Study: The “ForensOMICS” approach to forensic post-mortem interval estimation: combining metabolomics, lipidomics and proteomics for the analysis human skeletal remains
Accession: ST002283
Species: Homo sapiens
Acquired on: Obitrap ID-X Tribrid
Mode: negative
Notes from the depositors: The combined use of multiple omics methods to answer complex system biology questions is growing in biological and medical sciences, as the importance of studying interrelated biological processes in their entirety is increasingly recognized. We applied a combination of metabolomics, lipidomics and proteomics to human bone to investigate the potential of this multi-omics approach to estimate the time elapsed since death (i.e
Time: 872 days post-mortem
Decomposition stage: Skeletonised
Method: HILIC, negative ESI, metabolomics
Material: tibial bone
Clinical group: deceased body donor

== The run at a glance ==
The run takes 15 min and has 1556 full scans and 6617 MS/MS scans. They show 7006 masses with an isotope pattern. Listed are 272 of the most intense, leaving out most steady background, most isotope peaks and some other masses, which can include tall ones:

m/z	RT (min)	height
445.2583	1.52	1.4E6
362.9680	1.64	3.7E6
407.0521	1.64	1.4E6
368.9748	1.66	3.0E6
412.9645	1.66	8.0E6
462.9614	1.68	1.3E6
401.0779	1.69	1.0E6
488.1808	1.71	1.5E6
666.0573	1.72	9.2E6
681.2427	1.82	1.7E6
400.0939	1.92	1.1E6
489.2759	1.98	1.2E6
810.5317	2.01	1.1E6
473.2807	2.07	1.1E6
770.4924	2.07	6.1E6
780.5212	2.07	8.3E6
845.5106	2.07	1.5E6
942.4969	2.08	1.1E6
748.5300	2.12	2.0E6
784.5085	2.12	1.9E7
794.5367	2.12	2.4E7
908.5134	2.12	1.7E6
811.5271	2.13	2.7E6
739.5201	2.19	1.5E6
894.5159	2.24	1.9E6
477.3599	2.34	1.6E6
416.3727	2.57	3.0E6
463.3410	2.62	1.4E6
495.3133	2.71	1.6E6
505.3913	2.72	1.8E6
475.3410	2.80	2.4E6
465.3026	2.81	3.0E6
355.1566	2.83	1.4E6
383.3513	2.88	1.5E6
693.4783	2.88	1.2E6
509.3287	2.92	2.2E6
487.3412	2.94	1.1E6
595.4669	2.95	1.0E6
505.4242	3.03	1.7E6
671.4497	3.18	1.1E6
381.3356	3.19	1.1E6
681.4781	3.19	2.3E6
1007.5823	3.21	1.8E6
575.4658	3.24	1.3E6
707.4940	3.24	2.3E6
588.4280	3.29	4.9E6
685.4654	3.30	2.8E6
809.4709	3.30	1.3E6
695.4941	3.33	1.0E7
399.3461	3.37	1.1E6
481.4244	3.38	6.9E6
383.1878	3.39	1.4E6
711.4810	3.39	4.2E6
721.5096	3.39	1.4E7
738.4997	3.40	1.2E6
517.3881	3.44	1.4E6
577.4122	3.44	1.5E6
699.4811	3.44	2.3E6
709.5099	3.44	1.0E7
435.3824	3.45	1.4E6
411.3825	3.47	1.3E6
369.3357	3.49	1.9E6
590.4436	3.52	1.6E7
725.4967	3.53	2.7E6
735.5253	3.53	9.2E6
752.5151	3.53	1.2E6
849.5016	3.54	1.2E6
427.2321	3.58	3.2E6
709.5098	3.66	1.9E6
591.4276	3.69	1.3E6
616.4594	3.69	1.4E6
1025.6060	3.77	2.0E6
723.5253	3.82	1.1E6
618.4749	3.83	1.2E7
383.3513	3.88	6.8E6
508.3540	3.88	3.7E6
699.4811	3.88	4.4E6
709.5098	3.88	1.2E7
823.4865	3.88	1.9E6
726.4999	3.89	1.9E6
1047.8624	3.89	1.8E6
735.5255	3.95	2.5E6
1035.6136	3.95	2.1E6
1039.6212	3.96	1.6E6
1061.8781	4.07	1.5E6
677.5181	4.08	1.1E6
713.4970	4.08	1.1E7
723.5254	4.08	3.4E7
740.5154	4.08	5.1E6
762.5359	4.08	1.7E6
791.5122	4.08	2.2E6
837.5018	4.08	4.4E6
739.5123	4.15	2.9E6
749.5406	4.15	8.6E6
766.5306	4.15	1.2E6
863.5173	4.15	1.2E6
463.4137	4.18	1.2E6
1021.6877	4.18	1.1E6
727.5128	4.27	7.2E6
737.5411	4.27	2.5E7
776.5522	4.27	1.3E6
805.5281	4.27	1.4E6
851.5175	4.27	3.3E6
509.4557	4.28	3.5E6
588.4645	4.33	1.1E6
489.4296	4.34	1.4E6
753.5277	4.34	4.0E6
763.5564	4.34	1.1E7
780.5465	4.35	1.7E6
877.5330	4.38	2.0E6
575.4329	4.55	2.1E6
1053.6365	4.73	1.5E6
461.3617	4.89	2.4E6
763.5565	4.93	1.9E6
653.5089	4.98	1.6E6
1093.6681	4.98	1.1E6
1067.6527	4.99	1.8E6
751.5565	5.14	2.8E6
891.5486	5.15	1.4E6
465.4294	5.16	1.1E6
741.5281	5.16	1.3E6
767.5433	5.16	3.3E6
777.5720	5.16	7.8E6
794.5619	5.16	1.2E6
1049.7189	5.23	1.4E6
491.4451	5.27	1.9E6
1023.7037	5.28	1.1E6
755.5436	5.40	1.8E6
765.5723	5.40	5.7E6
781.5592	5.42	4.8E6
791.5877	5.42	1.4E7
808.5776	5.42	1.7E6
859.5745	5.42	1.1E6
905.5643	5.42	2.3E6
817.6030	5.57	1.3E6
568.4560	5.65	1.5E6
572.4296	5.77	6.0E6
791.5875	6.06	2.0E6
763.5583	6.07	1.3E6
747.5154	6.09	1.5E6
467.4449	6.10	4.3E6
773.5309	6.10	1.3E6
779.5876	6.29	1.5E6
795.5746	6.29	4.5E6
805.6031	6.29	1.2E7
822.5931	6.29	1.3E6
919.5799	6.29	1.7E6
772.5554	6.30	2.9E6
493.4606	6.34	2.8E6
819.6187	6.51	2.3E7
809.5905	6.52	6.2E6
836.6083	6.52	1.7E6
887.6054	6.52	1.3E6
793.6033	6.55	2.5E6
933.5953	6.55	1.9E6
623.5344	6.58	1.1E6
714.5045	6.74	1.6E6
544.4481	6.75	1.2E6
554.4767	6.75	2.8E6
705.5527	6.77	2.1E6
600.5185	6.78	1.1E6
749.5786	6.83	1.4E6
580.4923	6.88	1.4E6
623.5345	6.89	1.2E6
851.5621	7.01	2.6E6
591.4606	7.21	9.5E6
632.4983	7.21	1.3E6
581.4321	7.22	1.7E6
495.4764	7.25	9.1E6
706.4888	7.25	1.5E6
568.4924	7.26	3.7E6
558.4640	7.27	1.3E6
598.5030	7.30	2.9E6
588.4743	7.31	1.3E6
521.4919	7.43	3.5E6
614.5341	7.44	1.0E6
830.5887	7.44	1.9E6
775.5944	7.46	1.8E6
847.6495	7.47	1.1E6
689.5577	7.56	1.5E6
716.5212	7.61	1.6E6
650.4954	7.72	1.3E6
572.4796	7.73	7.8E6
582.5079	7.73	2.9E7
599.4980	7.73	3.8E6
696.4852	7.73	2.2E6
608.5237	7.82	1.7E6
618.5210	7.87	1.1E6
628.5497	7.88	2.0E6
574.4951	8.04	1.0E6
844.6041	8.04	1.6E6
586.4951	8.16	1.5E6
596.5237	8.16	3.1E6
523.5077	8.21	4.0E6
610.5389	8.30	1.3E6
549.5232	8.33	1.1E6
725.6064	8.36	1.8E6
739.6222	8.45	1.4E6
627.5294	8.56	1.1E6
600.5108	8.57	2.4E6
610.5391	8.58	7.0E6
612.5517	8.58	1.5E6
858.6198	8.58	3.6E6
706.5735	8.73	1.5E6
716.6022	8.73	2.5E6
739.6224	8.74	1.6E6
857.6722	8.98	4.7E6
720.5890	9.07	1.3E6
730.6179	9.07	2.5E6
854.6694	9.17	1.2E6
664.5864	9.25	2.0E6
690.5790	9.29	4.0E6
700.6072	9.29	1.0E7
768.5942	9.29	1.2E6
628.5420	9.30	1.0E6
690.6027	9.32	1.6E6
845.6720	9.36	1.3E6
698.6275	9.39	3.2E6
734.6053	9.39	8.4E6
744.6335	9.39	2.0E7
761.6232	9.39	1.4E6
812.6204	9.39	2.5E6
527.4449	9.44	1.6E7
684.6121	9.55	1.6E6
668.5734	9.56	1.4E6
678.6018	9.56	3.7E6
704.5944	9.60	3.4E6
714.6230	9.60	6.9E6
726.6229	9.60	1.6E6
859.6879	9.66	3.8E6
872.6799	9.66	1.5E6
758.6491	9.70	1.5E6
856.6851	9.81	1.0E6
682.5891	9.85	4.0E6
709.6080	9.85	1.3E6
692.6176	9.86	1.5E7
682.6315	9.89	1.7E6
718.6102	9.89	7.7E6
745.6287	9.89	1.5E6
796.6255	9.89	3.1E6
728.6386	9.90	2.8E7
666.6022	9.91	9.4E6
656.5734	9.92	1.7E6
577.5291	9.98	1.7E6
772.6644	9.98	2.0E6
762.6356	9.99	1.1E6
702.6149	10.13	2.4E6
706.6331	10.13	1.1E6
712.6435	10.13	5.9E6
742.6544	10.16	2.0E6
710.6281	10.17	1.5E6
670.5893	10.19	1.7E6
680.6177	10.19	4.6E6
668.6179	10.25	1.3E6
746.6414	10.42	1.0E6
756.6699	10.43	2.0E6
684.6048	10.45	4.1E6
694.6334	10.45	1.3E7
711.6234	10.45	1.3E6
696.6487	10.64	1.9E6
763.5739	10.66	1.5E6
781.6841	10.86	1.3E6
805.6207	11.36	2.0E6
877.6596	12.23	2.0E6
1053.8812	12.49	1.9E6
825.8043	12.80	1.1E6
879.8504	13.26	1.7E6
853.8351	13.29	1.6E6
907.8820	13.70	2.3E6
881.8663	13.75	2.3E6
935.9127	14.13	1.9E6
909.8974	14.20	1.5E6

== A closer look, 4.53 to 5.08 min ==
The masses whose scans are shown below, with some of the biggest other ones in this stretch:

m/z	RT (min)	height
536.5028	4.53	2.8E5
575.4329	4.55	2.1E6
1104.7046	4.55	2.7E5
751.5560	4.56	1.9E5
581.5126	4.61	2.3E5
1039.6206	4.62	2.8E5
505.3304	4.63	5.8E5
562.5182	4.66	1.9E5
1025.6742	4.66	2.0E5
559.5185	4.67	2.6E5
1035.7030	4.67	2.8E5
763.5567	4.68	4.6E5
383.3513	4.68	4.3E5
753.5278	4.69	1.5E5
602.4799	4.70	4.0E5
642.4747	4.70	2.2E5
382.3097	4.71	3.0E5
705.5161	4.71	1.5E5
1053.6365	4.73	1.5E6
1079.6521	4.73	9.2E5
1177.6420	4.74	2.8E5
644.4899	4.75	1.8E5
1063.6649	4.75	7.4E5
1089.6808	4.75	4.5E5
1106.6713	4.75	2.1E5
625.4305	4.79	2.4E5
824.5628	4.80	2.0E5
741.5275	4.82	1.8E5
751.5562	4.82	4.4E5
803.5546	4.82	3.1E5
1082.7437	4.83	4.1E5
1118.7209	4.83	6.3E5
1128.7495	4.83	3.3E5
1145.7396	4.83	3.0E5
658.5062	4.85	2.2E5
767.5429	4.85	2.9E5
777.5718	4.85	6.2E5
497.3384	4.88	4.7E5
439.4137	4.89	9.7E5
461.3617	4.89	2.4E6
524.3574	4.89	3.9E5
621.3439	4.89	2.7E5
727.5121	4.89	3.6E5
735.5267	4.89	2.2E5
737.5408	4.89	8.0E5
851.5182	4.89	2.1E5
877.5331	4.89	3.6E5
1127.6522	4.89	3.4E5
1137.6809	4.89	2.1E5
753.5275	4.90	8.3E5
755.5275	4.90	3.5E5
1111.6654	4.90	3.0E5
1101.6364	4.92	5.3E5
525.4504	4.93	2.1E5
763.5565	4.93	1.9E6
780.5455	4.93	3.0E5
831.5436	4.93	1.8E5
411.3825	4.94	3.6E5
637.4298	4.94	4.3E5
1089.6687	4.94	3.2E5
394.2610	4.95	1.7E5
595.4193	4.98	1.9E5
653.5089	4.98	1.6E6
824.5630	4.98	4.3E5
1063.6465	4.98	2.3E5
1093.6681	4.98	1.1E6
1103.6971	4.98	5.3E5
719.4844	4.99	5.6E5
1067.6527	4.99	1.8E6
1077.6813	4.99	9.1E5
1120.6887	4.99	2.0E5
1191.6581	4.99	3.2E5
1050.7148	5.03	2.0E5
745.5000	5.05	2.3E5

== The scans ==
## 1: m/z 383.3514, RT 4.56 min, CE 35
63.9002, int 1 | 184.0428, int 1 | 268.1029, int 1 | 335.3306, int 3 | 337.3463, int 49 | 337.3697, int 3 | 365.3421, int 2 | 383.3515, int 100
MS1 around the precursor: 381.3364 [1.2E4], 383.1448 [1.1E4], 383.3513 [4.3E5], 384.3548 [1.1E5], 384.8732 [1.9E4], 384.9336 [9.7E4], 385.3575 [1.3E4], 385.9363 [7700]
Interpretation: Fragment formulas: 337.3463 C23H45O-, 335.3306 C23H43O-. The ion is C24H47O3-.

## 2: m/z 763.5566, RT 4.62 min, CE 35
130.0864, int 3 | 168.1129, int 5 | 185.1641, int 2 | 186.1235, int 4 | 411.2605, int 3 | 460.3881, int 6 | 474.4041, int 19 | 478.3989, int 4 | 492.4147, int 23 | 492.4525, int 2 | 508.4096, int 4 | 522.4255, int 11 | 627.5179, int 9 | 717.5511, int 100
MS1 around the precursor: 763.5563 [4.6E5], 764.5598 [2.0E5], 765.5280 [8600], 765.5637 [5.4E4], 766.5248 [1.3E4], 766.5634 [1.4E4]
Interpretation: Ion formula probably C40H80N2O9P-. A better scan would help confirm this.

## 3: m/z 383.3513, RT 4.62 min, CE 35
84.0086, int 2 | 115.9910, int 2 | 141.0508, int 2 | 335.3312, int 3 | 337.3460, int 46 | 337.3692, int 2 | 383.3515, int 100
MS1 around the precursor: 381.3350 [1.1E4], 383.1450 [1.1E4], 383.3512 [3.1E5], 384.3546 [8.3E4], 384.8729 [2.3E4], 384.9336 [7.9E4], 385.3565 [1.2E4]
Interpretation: The ion is C24H47O3-.

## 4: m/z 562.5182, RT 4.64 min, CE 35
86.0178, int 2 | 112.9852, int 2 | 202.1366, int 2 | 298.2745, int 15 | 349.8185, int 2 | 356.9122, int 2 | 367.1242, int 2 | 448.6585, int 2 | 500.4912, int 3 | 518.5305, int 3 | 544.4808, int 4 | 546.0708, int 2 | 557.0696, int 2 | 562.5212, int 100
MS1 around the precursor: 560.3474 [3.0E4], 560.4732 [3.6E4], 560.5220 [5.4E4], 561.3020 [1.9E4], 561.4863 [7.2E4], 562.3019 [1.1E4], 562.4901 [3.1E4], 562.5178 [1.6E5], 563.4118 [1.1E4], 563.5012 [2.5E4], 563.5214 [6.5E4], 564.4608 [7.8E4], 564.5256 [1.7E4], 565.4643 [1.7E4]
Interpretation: Candidate ion formulas, none certain: C36H68NO3- 0.36.

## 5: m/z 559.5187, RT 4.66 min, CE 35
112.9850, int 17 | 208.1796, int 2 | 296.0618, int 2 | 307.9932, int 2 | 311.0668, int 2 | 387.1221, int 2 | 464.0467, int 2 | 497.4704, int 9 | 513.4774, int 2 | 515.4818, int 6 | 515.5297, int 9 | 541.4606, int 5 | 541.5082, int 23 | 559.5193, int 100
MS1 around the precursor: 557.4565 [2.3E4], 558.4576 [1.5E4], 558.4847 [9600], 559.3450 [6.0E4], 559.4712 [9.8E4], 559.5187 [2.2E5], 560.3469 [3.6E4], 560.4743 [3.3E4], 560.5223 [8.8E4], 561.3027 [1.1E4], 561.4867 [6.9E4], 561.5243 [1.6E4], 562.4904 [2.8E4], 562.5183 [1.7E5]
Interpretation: Likely inorganic or metal-containing ion.

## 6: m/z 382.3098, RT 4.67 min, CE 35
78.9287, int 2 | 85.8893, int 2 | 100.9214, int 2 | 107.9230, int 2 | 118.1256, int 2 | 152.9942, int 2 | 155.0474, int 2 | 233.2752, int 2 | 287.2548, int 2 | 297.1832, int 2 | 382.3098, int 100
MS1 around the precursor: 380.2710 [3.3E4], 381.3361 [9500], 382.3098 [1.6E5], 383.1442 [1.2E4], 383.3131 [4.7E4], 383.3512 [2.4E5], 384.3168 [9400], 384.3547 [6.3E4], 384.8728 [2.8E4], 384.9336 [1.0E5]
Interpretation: Ion formula probably C26H40NO-. A better scan would help confirm this.

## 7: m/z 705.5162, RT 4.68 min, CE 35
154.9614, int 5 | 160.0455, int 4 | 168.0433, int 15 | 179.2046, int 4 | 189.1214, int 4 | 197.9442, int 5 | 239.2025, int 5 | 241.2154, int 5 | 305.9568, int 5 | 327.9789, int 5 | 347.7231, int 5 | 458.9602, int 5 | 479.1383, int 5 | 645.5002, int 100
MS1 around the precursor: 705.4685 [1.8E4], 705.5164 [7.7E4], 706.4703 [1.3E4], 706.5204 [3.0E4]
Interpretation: Peaks explained: 241.2154 C15H29O2-, 197.9442 C2HNO8P-. Ion formula probably C37H74N2O8P-.

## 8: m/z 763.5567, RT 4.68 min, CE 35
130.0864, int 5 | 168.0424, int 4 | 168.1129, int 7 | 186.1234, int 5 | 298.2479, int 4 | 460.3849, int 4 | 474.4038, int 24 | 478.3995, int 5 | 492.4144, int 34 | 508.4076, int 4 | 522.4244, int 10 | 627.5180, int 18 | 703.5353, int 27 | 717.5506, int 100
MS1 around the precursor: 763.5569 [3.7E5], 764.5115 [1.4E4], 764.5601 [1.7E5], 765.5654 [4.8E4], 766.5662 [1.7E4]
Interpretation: Ion formula probably C40H80N2O9P-. A better scan would help confirm this.

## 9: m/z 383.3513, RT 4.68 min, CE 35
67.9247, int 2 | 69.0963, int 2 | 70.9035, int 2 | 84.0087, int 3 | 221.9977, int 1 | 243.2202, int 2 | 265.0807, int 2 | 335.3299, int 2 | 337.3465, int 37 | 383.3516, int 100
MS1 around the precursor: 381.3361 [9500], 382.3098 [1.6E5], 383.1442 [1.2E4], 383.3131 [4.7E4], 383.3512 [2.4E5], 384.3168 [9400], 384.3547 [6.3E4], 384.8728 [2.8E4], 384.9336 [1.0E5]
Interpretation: Ion formula probably C24H47O3-. A better scan would help confirm this.

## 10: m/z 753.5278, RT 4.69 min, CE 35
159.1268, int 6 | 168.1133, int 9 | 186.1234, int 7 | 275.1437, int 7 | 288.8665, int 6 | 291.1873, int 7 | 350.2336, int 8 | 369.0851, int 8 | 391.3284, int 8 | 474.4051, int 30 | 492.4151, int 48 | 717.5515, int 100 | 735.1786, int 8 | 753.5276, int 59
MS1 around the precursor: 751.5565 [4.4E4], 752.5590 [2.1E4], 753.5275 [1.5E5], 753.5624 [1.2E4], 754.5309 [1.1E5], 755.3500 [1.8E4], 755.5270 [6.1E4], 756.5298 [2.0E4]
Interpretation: Precursor loses HCl to 717.5515.

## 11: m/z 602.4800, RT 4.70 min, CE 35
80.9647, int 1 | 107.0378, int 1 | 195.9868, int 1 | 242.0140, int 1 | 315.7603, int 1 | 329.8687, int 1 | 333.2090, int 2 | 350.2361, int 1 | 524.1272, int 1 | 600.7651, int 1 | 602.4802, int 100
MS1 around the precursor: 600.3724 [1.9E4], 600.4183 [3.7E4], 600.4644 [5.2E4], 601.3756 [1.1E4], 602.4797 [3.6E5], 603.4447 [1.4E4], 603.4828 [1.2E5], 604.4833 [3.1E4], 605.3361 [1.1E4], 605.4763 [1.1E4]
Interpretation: Assigned product ions: 350.2361 C17H36NO4S-, 333.2090 C17H33O4S-, 80.9647 HO3S-. Ion formula probably C34H68NO5S-.

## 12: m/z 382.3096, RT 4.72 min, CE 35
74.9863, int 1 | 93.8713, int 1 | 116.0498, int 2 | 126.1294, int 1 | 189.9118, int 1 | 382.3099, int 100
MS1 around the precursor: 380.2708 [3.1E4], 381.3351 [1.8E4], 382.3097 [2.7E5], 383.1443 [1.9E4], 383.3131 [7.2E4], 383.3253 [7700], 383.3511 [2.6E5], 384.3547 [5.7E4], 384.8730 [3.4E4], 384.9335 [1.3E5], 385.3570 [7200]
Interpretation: Ion formula probably C26H40NO-. A better scan would help confirm this.

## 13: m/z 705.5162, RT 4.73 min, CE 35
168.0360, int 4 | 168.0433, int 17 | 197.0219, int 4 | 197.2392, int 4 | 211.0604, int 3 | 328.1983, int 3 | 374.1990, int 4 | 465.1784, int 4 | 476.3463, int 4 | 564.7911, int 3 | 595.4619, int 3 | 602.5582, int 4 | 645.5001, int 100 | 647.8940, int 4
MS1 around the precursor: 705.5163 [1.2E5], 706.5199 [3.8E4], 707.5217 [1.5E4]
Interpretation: Ion formula probably C37H74N2O8P-.

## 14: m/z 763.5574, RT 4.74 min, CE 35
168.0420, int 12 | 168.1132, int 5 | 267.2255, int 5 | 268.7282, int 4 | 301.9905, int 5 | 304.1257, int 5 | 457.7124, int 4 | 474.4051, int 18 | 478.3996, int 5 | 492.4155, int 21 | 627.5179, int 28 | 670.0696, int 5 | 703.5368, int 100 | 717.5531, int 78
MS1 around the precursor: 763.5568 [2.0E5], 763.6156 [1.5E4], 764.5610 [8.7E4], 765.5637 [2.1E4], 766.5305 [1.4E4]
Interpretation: Peaks explained: 717.5531 C39H78N2O7P-, 703.5368 C38H76N2O7P-, 492.4155 C27H59NO4P-, 474.4051 C27H57NO3P-. The ion is C40H80N2O9P-.

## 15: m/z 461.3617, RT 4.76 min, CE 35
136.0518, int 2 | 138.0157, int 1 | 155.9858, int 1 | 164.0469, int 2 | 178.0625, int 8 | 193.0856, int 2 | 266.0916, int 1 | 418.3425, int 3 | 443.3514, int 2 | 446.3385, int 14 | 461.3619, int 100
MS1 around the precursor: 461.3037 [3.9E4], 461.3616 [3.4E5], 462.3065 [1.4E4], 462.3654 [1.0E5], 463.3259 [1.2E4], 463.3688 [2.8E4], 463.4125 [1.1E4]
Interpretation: Fragments: 443.3514 C29H47O3-, 193.0856 C11H13O3-. The ion is C29H49O4-.

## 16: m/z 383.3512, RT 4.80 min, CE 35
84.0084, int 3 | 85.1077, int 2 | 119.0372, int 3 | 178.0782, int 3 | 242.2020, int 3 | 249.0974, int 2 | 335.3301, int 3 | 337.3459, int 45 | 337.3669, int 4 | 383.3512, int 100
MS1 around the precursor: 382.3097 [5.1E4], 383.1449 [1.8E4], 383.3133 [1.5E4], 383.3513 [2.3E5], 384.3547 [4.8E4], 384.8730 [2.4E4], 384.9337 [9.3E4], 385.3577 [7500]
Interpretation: Fragments: 337.3459 C23H45O-, 335.3301 C23H43O-. The ion is C24H47O3-.

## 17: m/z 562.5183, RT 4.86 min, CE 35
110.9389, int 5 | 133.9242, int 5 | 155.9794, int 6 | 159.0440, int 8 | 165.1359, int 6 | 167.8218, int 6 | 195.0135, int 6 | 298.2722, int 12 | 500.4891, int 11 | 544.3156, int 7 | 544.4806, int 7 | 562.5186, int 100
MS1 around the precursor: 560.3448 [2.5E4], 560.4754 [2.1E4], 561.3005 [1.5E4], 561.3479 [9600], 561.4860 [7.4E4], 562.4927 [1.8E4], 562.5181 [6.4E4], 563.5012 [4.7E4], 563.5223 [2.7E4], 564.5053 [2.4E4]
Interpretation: Ion formula probably C36H68NO3-. A better scan would help confirm this.

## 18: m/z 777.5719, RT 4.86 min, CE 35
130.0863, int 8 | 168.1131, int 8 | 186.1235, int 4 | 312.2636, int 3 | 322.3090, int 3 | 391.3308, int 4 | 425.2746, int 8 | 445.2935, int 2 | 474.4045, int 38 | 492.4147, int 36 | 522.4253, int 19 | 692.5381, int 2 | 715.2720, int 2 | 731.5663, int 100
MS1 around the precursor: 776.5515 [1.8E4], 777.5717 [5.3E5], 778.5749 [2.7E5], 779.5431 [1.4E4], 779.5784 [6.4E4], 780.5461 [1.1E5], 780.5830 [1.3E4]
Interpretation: Precursor loses CH2O2 to 731.5663.

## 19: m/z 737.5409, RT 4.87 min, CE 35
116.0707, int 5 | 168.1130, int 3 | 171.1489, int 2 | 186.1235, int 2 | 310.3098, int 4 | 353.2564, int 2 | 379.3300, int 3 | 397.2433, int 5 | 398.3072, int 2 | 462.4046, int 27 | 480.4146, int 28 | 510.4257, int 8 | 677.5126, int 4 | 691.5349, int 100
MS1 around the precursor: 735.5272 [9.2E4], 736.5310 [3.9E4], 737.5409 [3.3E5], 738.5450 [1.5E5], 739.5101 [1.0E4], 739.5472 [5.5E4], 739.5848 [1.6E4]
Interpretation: Assigned ions: 691.5349 C39H71N4O6-, 510.4257 C29H56N3O4-, 480.4146 C28H54N3O3-, 462.4046 C28H52N3O2-. Ion formula probably C40H73N4O8-.

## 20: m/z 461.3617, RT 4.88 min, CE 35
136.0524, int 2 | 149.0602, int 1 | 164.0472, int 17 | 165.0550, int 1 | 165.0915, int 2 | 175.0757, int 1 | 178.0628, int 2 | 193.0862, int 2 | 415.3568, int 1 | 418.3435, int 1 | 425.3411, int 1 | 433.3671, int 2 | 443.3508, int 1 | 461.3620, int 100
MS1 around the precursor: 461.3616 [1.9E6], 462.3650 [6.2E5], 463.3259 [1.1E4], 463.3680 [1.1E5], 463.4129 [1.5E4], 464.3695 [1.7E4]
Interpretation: Fragments: 433.3671 C28H49O3-, 425.3411 C29H45O2-, 193.0862 C11H13O3-, 165.0915 C10H13O2-. The ion is C29H49O4-.

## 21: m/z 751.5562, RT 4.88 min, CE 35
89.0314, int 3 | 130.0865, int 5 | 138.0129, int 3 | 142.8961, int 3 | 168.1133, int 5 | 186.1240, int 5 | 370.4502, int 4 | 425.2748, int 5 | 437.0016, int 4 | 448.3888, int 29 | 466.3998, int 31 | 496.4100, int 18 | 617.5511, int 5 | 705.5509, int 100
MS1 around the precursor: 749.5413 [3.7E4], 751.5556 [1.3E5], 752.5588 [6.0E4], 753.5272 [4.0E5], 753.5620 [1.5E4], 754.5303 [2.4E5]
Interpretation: Fragment formulas: 705.5509 C40H73N4O6-, 496.4100 C28H54N3O4-, 466.3998 C27H52N3O3-, 448.3888 C27H50N3O2-. Ion formula probably C41H75N4O8-.

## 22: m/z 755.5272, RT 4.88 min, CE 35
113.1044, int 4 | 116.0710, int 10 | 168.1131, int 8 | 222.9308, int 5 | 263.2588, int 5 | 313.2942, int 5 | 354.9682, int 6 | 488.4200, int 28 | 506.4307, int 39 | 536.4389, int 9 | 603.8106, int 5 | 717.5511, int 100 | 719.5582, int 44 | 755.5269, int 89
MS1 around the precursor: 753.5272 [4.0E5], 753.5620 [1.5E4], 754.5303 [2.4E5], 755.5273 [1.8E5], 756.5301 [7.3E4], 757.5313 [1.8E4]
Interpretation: Unknown.

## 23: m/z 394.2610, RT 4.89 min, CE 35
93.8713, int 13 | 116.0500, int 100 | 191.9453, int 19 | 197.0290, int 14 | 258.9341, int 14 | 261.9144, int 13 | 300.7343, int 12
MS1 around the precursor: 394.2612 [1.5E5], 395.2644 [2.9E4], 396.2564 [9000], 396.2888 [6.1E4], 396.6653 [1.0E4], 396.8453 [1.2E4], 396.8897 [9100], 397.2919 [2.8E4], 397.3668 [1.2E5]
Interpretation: Candidate ion formulas, none certain: C19H40NO5S- 0.26.

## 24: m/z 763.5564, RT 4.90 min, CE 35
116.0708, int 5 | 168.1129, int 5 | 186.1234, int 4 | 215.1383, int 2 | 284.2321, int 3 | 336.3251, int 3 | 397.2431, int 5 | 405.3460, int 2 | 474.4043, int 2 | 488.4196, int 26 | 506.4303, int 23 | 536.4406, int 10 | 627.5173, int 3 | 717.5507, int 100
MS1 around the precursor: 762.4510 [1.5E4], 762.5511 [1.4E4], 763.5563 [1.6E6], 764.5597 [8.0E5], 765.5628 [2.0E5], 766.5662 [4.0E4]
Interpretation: Ion formula probably C40H80N2O9P-. A better scan would help confirm this.

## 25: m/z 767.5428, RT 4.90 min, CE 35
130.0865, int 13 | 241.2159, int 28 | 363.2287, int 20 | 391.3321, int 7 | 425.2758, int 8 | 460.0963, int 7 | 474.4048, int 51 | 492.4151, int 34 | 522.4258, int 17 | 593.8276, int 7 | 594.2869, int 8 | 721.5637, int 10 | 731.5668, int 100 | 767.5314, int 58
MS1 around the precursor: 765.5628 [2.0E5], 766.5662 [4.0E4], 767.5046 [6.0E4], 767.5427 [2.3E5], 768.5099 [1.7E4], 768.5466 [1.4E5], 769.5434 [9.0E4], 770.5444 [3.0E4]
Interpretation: Unknown.

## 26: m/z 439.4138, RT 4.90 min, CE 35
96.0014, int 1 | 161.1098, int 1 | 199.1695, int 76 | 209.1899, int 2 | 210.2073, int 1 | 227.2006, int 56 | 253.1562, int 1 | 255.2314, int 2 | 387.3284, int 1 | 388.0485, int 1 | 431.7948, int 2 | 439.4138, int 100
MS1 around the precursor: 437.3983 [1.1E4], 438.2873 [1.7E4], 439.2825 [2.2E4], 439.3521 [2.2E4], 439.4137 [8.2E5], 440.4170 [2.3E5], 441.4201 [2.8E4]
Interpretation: Ion formula probably C28H55O3-.

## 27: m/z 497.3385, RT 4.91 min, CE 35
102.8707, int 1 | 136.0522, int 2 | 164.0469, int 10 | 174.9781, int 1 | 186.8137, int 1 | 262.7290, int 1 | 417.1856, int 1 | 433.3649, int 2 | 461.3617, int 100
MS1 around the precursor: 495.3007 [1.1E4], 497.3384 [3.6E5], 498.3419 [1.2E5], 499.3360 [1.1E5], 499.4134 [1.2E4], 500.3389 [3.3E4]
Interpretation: Appears at about the same time as scan 15, and together they fit one molecule, C29H50O4, as [M-H]- there and [M+Cl]- here. That would make the ion C29H50ClO4-.

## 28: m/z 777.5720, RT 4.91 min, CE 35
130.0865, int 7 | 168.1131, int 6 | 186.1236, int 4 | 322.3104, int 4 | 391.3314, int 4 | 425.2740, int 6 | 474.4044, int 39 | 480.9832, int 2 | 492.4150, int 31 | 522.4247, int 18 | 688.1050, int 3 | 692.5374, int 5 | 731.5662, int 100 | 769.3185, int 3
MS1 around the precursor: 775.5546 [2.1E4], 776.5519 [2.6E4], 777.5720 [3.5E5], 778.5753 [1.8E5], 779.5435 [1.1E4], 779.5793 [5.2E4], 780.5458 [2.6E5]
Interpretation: Precursor loses CH2O2 to 731.5662.

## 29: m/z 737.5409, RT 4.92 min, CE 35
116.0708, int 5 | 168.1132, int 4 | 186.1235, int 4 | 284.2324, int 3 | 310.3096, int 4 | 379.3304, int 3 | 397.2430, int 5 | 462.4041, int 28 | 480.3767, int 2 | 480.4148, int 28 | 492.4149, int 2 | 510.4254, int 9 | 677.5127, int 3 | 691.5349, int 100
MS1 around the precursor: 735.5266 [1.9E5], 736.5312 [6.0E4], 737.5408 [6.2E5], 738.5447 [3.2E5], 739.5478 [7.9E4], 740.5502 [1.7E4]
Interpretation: Assigned product ions: 691.5349 C39H71N4O6-, 480.4148 C28H54N3O3-. Ion formula probably C40H73N4O8-.

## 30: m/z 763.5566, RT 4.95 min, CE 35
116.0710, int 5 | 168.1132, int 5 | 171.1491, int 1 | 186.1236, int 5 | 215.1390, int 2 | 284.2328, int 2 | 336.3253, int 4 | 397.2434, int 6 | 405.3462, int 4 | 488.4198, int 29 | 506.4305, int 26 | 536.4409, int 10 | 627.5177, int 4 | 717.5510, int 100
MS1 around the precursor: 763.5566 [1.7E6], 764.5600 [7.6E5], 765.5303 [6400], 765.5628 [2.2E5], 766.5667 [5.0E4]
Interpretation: The ion is C40H80N2O9P-. A better scan would help confirm this.

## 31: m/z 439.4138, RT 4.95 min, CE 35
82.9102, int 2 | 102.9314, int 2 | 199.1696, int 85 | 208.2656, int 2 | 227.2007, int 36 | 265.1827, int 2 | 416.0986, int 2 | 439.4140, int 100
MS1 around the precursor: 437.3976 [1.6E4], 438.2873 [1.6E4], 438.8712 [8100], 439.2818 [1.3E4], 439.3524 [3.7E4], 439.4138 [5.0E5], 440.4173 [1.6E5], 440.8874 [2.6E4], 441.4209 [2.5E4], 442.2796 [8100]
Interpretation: Precursor ion composition C28H55O3-; no structure assigned.

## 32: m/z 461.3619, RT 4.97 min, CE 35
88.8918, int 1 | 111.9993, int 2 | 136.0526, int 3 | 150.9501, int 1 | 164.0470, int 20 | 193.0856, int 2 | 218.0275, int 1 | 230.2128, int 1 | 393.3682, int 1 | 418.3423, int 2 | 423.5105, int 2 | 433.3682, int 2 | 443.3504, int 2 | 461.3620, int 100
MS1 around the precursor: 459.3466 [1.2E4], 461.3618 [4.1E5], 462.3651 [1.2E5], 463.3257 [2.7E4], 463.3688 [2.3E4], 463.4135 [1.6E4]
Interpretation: Peaks explained: 443.3504 C29H47O3-, 193.0856 C11H13O3-. The ion is C29H49O4-.

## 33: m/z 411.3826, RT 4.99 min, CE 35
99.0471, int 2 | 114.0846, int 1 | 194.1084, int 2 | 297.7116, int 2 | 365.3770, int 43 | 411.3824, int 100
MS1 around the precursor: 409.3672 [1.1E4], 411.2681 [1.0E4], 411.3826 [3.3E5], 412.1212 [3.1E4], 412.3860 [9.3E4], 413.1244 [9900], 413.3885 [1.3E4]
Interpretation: The ion is C26H51O3-.

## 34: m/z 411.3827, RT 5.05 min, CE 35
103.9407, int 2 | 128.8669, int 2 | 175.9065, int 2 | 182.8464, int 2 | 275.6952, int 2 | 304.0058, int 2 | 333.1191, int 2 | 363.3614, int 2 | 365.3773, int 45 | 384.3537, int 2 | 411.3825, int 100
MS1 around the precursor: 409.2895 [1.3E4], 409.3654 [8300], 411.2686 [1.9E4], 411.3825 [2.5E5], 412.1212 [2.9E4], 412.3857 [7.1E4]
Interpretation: Fragments: 365.3773 C25H49O-, 363.3614 C25H47O-. The ion is C26H51O3-.

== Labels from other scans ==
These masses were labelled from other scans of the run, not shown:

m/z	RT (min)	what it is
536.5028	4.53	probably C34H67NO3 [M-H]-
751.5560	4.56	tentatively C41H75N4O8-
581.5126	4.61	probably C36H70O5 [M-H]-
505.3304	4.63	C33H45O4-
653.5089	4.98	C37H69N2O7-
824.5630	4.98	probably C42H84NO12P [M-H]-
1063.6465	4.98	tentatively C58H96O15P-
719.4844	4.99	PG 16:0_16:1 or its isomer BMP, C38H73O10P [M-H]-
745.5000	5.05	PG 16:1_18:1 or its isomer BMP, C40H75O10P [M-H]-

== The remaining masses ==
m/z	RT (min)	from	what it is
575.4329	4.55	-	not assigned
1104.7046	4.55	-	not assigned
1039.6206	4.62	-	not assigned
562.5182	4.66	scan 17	tentatively C36H68NO3-
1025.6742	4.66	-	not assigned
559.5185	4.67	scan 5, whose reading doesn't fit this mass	not assigned
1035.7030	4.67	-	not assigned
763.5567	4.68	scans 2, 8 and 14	tentatively C40H80N2O9P-
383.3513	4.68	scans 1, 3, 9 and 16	C24H47O3-
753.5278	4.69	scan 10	not assigned
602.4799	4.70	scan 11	tentatively C34H68NO5S-
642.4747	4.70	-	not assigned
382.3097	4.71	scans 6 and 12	tentatively C26H40NO-
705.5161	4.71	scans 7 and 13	tentatively C37H74N2O8P-
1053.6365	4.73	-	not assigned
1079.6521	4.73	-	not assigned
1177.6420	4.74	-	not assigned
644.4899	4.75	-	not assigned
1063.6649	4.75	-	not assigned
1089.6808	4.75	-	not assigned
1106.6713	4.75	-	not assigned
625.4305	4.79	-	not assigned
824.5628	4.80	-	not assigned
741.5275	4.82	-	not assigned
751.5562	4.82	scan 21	tentatively C41H75N4O8-
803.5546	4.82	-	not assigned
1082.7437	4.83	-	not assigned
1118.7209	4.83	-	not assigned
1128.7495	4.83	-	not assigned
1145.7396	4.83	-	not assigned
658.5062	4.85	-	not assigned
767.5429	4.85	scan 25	not assigned
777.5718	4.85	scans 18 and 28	not assigned
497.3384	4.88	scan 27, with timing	probably [M+Cl]- of the molecule that gives 461.3617 (C29H50O4)
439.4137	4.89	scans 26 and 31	tentatively C28H55O3-
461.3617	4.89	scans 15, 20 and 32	C29H49O4-, which with 497.3384 and 524.3574 fits [M-H]- of C29H50O4
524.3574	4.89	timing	probably [M+NO3]- of the molecule that gives 461.3617 (C29H50O4)
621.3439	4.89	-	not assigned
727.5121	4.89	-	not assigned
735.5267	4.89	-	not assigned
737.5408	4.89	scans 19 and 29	tentatively C40H73N4O8-
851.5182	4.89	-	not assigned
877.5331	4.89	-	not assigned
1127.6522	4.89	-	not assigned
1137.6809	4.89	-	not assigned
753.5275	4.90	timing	probably [M+Cl]- of the molecule that gives 763.5565 (tentatively C39H79N2O7P)
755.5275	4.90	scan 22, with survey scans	probably an isotope peak of 753.5275
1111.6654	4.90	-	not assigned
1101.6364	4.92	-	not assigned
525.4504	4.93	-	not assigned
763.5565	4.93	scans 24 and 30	tentatively C40H80N2O9P-, which with 753.5275, 780.5455 and 831.5436 fits [M+HCOO]- of C39H79N2O7P
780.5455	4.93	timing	probably [M+NO3]- of the molecule that gives 763.5565 (tentatively C39H79N2O7P)
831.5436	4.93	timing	probably [M+HCOO+HCOONa]- of the molecule that gives 763.5565 (tentatively C39H79N2O7P)
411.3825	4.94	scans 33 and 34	C26H51O3-
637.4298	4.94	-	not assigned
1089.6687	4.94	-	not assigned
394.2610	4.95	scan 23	not assigned
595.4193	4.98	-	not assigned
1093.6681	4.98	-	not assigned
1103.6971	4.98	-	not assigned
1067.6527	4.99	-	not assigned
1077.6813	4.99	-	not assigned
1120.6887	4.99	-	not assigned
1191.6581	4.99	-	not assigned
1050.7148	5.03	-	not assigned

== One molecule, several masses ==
- At 4.89 min, 3 masses probably come from one molecule, C29H50O4: 461.3617 [M-H]-, 497.3384 [M+Cl]- and 524.3574 [M+NO3]-.
- At 4.93 min, 4 masses probably come from one molecule, C39H79N2O7P: 763.5565 [M+HCOO]-, 753.5275 [M+Cl]-, 780.5455 [M+NO3]- and 831.5436 [M+HCOO+HCOONa]-.